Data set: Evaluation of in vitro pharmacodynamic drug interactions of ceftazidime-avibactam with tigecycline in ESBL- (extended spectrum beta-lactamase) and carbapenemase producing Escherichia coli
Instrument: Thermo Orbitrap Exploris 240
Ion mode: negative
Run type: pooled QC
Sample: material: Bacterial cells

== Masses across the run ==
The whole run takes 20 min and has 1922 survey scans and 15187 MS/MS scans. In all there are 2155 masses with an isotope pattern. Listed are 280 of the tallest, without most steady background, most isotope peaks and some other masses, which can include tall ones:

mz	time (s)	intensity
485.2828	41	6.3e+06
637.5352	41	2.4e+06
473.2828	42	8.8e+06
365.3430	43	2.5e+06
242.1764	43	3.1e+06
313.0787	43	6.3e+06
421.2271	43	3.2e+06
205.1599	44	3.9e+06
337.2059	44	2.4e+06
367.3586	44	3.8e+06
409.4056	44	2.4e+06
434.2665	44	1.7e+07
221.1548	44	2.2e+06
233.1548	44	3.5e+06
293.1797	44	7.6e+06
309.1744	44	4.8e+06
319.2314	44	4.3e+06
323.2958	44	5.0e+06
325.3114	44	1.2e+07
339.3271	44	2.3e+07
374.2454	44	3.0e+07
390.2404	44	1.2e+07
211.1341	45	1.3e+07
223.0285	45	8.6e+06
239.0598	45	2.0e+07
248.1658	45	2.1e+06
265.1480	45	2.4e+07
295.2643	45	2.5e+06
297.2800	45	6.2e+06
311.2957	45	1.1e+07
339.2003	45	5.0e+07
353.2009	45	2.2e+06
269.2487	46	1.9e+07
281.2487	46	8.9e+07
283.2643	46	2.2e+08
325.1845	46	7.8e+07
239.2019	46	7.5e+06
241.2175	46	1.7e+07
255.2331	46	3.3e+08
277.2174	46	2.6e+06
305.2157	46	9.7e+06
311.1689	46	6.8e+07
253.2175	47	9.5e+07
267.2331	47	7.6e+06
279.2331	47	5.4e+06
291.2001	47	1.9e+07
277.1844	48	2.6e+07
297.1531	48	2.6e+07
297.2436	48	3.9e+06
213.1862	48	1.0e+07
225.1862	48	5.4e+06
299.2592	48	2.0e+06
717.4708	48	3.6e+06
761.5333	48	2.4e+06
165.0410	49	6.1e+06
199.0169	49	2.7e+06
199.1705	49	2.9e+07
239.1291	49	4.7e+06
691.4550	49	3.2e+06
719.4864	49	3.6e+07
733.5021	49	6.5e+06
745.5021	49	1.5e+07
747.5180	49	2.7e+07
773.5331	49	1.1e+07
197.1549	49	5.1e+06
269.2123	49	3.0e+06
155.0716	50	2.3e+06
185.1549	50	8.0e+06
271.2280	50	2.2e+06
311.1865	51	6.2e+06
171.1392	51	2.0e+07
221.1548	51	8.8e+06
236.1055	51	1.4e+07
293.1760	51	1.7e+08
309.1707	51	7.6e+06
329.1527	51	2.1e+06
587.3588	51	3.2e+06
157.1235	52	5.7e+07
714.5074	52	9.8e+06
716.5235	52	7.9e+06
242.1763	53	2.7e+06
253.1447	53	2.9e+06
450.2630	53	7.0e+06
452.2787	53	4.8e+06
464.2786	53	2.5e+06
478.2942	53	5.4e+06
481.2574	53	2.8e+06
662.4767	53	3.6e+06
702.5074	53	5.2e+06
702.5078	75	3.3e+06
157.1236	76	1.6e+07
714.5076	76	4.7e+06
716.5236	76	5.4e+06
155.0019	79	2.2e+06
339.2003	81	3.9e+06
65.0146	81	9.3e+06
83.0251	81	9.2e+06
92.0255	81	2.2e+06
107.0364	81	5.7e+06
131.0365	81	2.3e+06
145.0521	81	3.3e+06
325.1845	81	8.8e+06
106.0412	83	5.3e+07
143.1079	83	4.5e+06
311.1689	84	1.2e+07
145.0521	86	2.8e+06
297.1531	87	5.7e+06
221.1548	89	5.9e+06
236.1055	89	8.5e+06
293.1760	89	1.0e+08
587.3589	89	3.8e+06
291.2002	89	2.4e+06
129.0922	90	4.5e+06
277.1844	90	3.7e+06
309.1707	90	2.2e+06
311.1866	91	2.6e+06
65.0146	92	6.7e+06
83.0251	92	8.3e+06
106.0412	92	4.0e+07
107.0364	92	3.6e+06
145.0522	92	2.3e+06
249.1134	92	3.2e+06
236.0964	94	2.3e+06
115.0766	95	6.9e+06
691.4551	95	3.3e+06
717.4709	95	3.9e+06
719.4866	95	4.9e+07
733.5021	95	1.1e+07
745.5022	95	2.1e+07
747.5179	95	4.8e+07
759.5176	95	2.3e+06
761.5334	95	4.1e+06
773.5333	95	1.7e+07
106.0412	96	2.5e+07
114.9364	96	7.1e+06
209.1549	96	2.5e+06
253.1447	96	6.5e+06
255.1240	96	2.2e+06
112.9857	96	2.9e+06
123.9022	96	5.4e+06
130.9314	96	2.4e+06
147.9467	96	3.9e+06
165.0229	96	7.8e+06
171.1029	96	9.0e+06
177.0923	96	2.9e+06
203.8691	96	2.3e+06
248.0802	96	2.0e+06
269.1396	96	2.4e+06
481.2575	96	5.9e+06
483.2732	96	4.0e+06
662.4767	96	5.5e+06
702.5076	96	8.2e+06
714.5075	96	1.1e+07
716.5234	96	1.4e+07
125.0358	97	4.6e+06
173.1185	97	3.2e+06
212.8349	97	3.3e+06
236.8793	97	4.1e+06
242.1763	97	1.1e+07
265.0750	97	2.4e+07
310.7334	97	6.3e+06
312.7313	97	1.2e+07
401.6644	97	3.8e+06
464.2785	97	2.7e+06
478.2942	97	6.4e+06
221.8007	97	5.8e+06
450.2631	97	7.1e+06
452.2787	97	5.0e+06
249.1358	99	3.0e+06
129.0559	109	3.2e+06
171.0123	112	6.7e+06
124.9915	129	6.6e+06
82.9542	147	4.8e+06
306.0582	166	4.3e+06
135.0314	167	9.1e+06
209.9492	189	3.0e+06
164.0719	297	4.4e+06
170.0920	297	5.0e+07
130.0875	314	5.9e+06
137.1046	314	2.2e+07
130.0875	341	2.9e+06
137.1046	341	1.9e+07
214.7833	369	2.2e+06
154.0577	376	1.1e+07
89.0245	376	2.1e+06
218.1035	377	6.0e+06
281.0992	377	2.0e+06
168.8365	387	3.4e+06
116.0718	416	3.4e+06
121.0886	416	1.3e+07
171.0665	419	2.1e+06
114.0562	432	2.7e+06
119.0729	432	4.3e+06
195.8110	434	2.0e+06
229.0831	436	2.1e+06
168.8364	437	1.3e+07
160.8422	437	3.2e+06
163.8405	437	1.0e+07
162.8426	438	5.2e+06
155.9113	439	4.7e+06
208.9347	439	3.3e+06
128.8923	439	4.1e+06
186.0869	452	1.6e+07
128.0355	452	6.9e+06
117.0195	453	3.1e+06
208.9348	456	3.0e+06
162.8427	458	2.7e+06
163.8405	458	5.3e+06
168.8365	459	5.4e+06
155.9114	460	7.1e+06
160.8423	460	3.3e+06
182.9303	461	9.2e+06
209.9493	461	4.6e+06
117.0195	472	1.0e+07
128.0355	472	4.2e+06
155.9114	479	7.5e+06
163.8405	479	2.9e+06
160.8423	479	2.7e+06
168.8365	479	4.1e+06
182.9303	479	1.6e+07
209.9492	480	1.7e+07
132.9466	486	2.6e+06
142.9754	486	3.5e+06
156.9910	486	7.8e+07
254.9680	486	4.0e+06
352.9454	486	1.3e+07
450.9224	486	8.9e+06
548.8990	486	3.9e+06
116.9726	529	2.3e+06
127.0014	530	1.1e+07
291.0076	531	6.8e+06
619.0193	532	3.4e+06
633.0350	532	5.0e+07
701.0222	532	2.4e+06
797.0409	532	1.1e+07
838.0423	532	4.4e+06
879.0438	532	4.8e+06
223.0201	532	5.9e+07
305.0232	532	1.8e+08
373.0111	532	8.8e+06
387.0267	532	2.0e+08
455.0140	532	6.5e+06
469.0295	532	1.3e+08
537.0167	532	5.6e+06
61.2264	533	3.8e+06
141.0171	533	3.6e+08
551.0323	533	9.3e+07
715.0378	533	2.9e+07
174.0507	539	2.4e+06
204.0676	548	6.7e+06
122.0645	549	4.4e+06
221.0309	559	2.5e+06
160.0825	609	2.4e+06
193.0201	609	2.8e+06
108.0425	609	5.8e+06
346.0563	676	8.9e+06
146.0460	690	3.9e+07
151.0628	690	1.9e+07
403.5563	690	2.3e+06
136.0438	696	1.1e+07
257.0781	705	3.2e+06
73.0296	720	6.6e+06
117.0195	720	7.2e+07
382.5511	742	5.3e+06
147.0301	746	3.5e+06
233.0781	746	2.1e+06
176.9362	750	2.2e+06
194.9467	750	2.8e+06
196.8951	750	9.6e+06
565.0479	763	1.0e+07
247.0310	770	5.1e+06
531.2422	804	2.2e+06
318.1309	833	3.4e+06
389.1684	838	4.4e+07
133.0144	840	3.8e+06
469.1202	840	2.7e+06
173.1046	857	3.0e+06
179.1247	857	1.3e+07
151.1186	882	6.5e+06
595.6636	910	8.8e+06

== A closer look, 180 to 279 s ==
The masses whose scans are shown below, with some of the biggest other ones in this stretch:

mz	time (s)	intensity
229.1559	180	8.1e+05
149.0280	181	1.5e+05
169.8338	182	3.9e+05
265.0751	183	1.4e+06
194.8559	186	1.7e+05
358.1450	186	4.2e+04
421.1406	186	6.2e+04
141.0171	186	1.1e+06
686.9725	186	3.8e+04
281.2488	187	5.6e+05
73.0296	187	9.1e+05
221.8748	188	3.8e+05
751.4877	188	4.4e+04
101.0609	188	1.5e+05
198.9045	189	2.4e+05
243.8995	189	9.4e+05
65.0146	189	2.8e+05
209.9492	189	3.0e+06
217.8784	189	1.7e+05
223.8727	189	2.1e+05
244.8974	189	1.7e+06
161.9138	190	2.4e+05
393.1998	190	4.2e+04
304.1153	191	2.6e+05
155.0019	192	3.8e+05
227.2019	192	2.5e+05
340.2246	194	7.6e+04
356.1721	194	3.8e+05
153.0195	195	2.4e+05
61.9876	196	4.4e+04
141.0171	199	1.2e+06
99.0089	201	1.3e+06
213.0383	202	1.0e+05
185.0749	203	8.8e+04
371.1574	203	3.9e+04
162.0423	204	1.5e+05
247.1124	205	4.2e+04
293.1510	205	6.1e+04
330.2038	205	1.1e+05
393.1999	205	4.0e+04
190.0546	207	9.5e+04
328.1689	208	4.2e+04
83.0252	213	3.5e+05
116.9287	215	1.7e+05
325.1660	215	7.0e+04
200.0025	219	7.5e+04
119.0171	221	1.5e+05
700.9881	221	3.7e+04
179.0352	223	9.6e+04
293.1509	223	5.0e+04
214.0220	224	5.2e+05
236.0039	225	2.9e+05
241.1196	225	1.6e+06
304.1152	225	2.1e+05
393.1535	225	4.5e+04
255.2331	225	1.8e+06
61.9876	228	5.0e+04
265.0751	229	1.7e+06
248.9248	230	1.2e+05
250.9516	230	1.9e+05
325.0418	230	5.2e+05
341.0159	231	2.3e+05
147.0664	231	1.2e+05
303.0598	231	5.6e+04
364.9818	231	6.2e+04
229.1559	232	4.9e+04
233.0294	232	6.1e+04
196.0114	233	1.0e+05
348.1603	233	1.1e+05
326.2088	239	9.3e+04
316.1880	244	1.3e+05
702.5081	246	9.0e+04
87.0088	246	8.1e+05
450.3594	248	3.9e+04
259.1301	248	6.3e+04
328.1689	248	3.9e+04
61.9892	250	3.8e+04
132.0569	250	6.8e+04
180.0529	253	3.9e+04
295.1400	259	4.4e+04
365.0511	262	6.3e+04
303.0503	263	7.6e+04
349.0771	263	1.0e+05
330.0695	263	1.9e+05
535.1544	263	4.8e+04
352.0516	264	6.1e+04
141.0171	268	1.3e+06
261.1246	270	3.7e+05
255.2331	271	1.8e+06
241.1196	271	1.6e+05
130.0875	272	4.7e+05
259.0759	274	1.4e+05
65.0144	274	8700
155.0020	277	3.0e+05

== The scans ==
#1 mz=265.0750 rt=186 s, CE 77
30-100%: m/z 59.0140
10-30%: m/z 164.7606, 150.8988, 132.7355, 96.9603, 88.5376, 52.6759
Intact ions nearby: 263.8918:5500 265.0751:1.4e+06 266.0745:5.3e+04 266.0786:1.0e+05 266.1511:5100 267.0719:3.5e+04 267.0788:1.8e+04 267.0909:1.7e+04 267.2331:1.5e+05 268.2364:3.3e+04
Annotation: Tentative composition C10H17O6S-. (p = 0.62).
Fragment ions: 59.0140 C2H3O2- | 96.9603 HO4S-

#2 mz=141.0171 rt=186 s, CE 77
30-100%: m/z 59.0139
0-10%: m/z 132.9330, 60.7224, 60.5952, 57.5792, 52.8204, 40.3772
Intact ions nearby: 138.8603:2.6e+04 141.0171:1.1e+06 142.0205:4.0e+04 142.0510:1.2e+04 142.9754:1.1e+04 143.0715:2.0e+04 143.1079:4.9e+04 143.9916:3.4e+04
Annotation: Tentative composition C4H6NaO4-. This ion alone may not settle the call. (p = 0.84).
Fragment ions: 59.0139 C2H3O2- loss of C2H3NaO2

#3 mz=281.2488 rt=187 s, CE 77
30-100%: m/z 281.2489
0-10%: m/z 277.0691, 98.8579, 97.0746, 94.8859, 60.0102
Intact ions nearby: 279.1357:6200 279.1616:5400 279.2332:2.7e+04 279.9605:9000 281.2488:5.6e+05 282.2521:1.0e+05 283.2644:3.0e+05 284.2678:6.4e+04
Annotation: Ion formula C18H33O2-; adduct and structure open. May be an in-source fragment.

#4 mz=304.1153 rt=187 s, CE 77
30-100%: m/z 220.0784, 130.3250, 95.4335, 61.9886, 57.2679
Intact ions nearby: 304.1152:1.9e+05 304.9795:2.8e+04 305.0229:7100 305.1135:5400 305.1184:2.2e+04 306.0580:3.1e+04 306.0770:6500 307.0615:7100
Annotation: Tentative composition C11H18N3O7-. A better scan would help confirm this. Much of the strong signal is not assigned to this ion.

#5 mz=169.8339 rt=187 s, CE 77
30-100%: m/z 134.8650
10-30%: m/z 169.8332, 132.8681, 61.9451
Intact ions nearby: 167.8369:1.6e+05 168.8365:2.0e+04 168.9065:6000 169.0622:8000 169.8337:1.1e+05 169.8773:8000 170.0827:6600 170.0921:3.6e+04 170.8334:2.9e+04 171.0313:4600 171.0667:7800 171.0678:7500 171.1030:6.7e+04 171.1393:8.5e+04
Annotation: Reads as inorganic or metal-containing ion. A better scan would help confirm this. (p = 0.78)

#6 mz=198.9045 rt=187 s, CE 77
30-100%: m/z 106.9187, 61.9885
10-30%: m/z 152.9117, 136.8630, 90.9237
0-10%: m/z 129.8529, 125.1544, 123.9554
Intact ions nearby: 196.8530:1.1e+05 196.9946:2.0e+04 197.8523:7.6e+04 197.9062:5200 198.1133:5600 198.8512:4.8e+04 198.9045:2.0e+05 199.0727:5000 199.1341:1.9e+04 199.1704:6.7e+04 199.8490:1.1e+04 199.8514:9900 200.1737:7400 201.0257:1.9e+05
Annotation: Reads as inorganic or metal-containing ion. (p = 0.80)

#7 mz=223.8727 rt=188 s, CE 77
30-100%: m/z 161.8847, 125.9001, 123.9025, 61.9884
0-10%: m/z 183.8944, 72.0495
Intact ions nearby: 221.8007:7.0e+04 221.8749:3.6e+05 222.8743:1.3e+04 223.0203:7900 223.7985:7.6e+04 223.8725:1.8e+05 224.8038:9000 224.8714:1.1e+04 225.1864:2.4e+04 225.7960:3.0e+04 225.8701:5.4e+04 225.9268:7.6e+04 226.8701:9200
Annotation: Reads as inorganic or metal-containing ion. (p = 0.80)

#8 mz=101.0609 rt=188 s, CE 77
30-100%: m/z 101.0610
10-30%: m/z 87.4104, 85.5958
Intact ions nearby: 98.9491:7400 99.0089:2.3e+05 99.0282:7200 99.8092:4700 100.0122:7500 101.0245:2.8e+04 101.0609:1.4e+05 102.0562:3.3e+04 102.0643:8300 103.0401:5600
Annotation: Tentative composition C5H9O2-. A better scan would help confirm this.

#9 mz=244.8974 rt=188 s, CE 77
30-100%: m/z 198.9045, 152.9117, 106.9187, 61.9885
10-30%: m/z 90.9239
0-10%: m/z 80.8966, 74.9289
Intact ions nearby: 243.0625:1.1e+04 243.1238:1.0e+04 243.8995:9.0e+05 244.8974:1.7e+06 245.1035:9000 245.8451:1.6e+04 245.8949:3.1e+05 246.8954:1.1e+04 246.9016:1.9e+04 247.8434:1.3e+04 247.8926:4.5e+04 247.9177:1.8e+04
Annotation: Reads as inorganic or metal-containing ion. (p = 0.80)

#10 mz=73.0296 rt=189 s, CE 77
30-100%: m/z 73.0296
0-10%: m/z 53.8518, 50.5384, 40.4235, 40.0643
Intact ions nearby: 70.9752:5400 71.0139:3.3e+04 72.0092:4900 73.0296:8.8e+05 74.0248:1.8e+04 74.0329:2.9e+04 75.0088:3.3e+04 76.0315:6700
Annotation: Ion formula C3H5O2-; adduct and structure open. A better scan would help confirm this.

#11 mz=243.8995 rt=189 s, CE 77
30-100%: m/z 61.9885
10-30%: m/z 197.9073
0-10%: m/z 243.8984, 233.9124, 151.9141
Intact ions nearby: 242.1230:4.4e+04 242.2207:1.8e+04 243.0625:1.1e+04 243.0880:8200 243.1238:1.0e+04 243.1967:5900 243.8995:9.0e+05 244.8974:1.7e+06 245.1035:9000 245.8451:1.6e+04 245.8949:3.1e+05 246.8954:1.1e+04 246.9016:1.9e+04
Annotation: Reads as inorganic or metal-containing ion. A better scan would help confirm this. (p = 0.78)

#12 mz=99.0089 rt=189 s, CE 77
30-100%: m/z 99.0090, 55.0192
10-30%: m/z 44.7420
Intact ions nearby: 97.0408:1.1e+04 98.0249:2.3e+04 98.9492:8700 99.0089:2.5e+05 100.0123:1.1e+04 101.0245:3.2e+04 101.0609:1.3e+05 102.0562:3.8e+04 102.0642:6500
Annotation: Likely formula C4H4O3 ([M-H]-, ion C4H3O3-). A better scan would help confirm this. (p = 0.92).
Possible structures for C4H4O3 [M-H]- (probability): Succinic anhydride, O=C1CCC(=O)O1: 0.29 | 4-oxobut-3-enoic acid, O=C=CCC(=O)O: 0.04 | 3-methyloxirene-2-carboxylic acid, CC1=C(C(=O)O)O1: 0.04 | 2H-oxete-3-carboxylic acid, O=C(O)C1=COC1: 0.03 | not listed: 0.60
Fragment ions: 55.0192 C3H3O- loss of CO2 | 99.0090 precursor

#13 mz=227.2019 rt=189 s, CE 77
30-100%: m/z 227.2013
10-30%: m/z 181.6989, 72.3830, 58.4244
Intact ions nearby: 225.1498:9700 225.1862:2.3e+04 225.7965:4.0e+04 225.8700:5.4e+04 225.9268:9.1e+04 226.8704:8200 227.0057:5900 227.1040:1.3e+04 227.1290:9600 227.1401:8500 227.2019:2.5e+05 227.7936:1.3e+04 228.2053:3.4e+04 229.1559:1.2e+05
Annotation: Tentative composition C14H27O2-. A better scan would help confirm this.

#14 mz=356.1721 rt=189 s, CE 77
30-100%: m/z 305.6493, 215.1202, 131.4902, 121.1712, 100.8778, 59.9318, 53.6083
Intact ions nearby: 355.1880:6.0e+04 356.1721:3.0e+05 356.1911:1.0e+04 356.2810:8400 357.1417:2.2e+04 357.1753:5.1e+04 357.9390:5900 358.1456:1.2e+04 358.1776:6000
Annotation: Tentative composition C17H26NO7-. A better scan would help confirm this. Much of the strong signal is not assigned to this ion.

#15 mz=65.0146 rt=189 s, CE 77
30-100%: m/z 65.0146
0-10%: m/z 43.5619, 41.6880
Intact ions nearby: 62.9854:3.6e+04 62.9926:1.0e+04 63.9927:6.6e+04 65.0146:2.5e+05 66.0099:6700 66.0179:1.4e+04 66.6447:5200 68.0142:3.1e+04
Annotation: Tentative composition C3HN2-. A better scan would help confirm this.

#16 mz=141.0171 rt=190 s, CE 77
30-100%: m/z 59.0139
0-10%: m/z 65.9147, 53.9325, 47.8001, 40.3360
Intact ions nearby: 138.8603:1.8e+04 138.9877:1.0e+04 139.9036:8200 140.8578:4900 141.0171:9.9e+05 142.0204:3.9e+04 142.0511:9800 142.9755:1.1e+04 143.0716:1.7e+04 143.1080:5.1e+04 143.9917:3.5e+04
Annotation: Tentative composition C4H6NaO4-. This ion alone may not settle the call. (p = 0.84).
Fragment ions: 59.0139 C2H3O2- loss of C2H3NaO2

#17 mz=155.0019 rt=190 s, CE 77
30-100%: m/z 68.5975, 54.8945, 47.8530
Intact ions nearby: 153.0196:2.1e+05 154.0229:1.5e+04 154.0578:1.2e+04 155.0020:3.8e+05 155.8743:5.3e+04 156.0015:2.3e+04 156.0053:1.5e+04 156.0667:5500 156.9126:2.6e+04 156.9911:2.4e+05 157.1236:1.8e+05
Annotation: Tentative composition C3H7O5S-. A better scan would help confirm this. Much of the strong signal is not assigned to this ion.

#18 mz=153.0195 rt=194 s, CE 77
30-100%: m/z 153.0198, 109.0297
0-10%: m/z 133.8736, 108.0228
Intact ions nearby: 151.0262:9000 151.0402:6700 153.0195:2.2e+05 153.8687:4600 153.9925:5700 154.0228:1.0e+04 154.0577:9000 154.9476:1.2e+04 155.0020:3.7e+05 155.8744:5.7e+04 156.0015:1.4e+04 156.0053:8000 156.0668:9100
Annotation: Likely formula C7H6O4 ([M-H]-, ion C7H5O4-). (p = 0.93).
Possible structures for C7H6O4 [M-H]- (probability): 2,5-dihydroxybenzoic acid, O=C(O)c1cc(O)ccc1O: 0.36 | 2,4-Dihydroxybenzoic acid, O=C(O)c1ccc(O)cc1O: 0.11 | not listed: 0.53
Fragment ions: 109.0297 C6H5O2- loss of CO2 | 153.0198 precursor

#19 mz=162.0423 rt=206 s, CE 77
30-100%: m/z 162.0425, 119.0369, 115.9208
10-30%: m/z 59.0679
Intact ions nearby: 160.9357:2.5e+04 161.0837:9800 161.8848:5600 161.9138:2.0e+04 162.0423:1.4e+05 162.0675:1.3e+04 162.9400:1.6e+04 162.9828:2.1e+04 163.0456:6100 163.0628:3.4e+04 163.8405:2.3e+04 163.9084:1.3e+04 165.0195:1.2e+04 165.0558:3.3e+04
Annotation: Likely formula C6H5N5O ([M-H]-, ion C6H4N5O-). (p = 0.96).
Possible structures for C6H5N5O [M-H]- (probability): Pterin, Nc1nc(O)c2nccnc2n1: 0.41 | 6-imino-1-methylpurin-2-one, CN1C(=N)C2=NC=NC2=NC1=O: 0.05 | not listed: 0.54
Fragment ions: 119.0369 C5H3N4- loss of HNCO | 162.0425 precursor

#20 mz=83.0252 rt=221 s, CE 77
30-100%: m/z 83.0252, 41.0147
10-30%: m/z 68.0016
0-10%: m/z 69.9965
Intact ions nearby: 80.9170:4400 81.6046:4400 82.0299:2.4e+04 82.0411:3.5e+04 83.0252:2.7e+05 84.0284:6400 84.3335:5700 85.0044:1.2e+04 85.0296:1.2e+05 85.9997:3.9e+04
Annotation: Likely formula C3H4N2O ([M-H]-, ion C3H3N2O-). (p = 0.82).
Possible structures for C3H4N2O [M-H]- (probability): 1,3-Dihydroimidazol-2-one, O=c1[nH]cc[nH]1: 0.28 | Cyanoacetamide, N#CCC(N)=O: 0.04 | not listed: 0.68
Fragment ions: 68.0016 C2N2O-• | 83.0252 precursor

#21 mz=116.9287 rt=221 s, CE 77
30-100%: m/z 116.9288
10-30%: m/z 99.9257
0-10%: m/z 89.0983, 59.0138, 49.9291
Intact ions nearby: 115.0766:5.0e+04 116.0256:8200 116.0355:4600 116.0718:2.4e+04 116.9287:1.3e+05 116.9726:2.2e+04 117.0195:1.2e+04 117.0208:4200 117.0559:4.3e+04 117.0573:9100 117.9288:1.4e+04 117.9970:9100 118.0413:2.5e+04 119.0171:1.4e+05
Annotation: Reads as inorganic or metal-containing ion. (p = 0.65)

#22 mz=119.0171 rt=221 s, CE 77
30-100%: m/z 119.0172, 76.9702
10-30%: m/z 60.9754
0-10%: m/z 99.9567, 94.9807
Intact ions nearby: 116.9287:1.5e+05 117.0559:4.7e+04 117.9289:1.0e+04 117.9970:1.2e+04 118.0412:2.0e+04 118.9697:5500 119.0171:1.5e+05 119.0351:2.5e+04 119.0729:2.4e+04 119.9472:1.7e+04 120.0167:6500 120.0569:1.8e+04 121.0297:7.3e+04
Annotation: Reads as inorganic or metal-containing ion. (p = 0.80)

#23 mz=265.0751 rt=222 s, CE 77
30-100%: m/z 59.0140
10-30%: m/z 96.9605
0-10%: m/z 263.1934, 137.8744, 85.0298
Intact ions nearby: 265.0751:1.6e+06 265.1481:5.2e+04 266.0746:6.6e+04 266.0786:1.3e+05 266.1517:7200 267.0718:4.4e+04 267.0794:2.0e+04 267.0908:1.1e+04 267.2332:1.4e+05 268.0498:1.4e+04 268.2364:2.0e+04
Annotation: Ion formula C10H17O6S-; adduct and structure open. A better scan would help confirm this. (p = 0.92).
Fragment ions: 59.0140 C2H3O2- | 85.0298 C4H5O2- | 96.9605 HO4S-

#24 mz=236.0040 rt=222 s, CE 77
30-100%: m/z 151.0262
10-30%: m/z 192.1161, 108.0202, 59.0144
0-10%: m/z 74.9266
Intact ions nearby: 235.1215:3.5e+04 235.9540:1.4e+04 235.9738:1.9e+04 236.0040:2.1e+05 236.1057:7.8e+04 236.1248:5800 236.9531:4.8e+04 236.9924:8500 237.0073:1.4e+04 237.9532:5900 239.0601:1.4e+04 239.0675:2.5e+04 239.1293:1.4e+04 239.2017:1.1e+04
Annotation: Formula: undetermined. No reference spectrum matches.

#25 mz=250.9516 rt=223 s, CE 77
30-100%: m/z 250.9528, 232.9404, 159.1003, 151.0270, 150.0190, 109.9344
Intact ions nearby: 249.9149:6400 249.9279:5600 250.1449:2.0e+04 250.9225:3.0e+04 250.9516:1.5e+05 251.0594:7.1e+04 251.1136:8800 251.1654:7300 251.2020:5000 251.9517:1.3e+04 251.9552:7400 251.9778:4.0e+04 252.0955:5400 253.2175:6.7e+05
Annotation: Reads as inorganic or metal-containing ion. A better scan would help confirm this. (p = 0.78)

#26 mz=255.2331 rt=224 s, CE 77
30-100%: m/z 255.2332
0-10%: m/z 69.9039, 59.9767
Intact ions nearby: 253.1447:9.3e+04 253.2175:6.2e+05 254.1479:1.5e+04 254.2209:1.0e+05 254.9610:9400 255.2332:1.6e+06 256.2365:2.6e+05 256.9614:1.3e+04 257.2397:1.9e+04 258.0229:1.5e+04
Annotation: Ion formula C16H31O2-; adduct and structure open. A better scan would help confirm this.

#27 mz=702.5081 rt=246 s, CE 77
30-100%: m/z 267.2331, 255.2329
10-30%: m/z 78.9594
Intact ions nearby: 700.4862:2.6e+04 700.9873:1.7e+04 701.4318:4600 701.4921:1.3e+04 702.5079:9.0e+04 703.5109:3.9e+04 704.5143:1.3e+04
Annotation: Likely formula C38H74NO8P ([M-H]-, ion C38H73NO8P-). (p = 1.00).
Fragment ions: 78.9594 O3P- | 255.2329 C16H31O2- | 267.2331 C17H31O2-

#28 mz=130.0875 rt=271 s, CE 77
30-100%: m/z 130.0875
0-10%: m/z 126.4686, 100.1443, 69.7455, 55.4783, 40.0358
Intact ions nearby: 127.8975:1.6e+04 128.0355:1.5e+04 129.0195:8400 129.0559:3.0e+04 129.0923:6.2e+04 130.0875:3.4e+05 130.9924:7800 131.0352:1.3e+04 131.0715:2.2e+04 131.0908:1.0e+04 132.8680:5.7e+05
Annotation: Ion formula C6H12NO2-; adduct and structure open. A better scan would help confirm this.

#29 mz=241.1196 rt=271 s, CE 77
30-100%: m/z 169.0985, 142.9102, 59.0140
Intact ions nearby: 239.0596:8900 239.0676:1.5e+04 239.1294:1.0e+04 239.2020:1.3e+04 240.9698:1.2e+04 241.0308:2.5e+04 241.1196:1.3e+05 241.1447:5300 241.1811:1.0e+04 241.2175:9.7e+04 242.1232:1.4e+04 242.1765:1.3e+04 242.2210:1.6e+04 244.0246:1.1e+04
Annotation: Likely formula C11H18N2O4 ([M-H]-, ion C11H17N2O4-). (p = 0.80) The spectrum may be mixed.
Possible structures for C11H18N2O4 [M-H]- (probability): CC(C)CC1NC(=O)C(CCC(=O)O)NC1=O: 0.14 | CN(CCC(=O)O)C(=O)N1CC2CCC(C1)O2: 0.05 | not listed: 0.81
Fragment ions: 59.0140 C2H3O2- | 169.0985 C8H13N2O2- loss of C3H4O2

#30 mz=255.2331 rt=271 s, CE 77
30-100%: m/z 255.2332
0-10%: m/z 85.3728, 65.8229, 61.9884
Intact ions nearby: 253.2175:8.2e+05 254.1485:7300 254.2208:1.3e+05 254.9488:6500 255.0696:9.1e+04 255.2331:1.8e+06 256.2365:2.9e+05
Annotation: Ion formula C16H31O2-; adduct and structure open. A better scan would help confirm this.

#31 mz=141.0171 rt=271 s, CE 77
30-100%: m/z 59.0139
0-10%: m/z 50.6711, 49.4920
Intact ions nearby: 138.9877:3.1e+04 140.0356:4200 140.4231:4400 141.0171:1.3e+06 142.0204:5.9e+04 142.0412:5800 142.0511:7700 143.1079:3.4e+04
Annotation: Tentative composition C4H6NaO4-. This ion alone may not settle the call. (p = 0.89).
Fragment ions: 59.0139 C2H3O2- loss of C2H3NaO2

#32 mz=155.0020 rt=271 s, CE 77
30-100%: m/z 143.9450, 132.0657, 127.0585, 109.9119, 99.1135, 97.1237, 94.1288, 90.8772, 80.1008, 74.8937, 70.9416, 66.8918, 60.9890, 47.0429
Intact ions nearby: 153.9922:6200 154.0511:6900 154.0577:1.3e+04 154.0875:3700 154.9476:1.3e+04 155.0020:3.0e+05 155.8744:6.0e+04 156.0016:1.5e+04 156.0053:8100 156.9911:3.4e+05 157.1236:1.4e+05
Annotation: Tentative composition C3H7O5S-. A better scan would help confirm this. Much of the strong signal is not assigned to this ion.

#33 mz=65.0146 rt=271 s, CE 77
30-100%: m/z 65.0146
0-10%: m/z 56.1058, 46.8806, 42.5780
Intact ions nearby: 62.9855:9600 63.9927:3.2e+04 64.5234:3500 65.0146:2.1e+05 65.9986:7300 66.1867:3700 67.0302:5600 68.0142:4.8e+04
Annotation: Tentative composition C3HN2-. A better scan would help confirm this.

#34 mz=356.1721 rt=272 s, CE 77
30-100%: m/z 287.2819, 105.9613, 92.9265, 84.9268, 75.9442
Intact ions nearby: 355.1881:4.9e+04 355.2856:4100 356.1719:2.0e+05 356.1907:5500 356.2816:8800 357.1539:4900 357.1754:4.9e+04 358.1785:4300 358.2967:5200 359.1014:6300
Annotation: Tentative composition C17H26NO7-. A better scan would help confirm this. Much of the strong signal is not assigned to this ion.

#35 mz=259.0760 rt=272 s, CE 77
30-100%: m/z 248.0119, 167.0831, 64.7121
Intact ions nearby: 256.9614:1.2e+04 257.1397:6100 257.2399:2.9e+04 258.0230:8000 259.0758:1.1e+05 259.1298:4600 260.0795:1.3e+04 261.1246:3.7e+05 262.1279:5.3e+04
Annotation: Ion formula C10H15N2O4S-; adduct and structure open. A better scan would help confirm this. Much of the strong signal is not assigned to this ion.

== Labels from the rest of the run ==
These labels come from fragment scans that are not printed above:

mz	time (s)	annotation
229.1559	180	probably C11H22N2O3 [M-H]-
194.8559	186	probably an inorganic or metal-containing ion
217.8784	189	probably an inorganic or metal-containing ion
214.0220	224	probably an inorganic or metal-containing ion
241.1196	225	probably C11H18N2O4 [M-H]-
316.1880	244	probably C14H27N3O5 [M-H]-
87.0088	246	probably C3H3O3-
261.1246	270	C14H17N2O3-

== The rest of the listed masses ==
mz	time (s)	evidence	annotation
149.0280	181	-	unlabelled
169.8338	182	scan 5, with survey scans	probably an isotope peak of 167.8369
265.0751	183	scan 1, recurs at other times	tentatively C10H17O6S- (perhaps background, or a peak's tail)
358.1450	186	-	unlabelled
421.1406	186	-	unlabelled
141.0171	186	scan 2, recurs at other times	tentatively C4H6NaO4- (perhaps background, or a peak's tail)
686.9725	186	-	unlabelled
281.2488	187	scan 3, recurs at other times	probably C18H33O2- (perhaps background, or a peak's tail)
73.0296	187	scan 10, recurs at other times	probably C3H5O2- (perhaps background, or a peak's tail)
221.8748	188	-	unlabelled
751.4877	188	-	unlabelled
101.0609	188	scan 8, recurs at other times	tentatively C5H9O2- (perhaps background, or a peak's tail)
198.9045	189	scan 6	probably an inorganic or metal-containing ion
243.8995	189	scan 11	probably an inorganic or metal-containing ion
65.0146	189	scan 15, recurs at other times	tentatively C3HN2- (perhaps background, or a peak's tail)
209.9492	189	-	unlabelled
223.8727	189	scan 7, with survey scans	probably an isotope peak of 221.8748
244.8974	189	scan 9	probably an inorganic or metal-containing ion
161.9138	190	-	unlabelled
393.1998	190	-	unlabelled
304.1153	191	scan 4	tentatively C11H18N3O7- (the spectrum may be mixed)
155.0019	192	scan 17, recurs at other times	tentatively C3H7O5S- (the spectrum may be mixed) (perhaps background, or a peak's tail)
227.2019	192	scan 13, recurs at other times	tentatively C14H27O2- (perhaps background, or a peak's tail)
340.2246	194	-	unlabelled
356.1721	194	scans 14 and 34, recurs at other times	tentatively C17H26NO7- (the spectrum may be mixed) (perhaps background, or a peak's tail)
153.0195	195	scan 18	probably C7H6O4 [M-H]-
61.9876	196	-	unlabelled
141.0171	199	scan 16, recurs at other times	tentatively C4H6NaO4- (perhaps background, or a peak's tail)
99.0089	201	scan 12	probably C4H4O3 [M-H]-
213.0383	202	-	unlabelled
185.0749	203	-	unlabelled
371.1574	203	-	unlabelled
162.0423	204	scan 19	probably C6H5N5O [M-H]-
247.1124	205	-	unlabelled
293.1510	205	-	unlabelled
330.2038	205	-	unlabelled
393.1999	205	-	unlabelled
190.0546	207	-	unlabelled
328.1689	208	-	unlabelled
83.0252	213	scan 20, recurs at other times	probably C3H4N2O [M-H]- (perhaps background, or a peak's tail)
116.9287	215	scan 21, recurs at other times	probably an inorganic or metal-containing ion (perhaps background, or a peak's tail)
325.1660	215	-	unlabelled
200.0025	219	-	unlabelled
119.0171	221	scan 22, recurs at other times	probably an inorganic or metal-containing ion (perhaps background, or a peak's tail)
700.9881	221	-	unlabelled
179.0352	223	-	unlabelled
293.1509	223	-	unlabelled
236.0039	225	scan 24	unlabelled
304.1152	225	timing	probably [M+NO3]- of the molecule that gives 241.1196 (C11H18N2O4)
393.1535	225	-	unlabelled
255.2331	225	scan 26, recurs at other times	probably C16H31O2- (perhaps background, or a peak's tail)
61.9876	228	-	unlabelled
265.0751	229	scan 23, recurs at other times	probably C10H17O6S- (perhaps background, or a peak's tail)
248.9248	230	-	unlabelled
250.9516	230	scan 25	probably an inorganic or metal-containing ion
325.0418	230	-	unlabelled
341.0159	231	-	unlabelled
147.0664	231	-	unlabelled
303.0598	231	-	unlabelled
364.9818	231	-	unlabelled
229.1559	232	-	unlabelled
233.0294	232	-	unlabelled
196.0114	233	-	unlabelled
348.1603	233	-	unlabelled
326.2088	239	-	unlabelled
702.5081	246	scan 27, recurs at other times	probably C38H74NO8P [M-H]- (perhaps background, or a peak's tail)
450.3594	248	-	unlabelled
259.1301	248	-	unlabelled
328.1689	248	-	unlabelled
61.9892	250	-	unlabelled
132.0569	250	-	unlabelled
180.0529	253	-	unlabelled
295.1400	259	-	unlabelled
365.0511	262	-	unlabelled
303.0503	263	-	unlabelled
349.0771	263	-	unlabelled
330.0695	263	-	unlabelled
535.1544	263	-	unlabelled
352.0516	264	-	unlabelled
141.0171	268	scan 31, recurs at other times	tentatively C4H6NaO4- (perhaps background, or a peak's tail)
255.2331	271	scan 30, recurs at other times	probably C16H31O2- (perhaps background, or a peak's tail)
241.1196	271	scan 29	probably C11H18N2O4 [M-H]- (the spectrum may be mixed)
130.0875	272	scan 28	probably C6H12NO2-
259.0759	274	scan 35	probably C10H15N2O4S- (the spectrum may be mixed)
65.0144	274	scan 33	tentatively C3HN2-
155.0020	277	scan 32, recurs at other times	tentatively C3H7O5S- (the spectrum may be mixed) (perhaps background, or a peak's tail)

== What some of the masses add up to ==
- At 225 s, 2 masses probably come from one molecule, C11H18N2O4: 241.1196 [M-H]- and 304.1152 [M+NO3]-.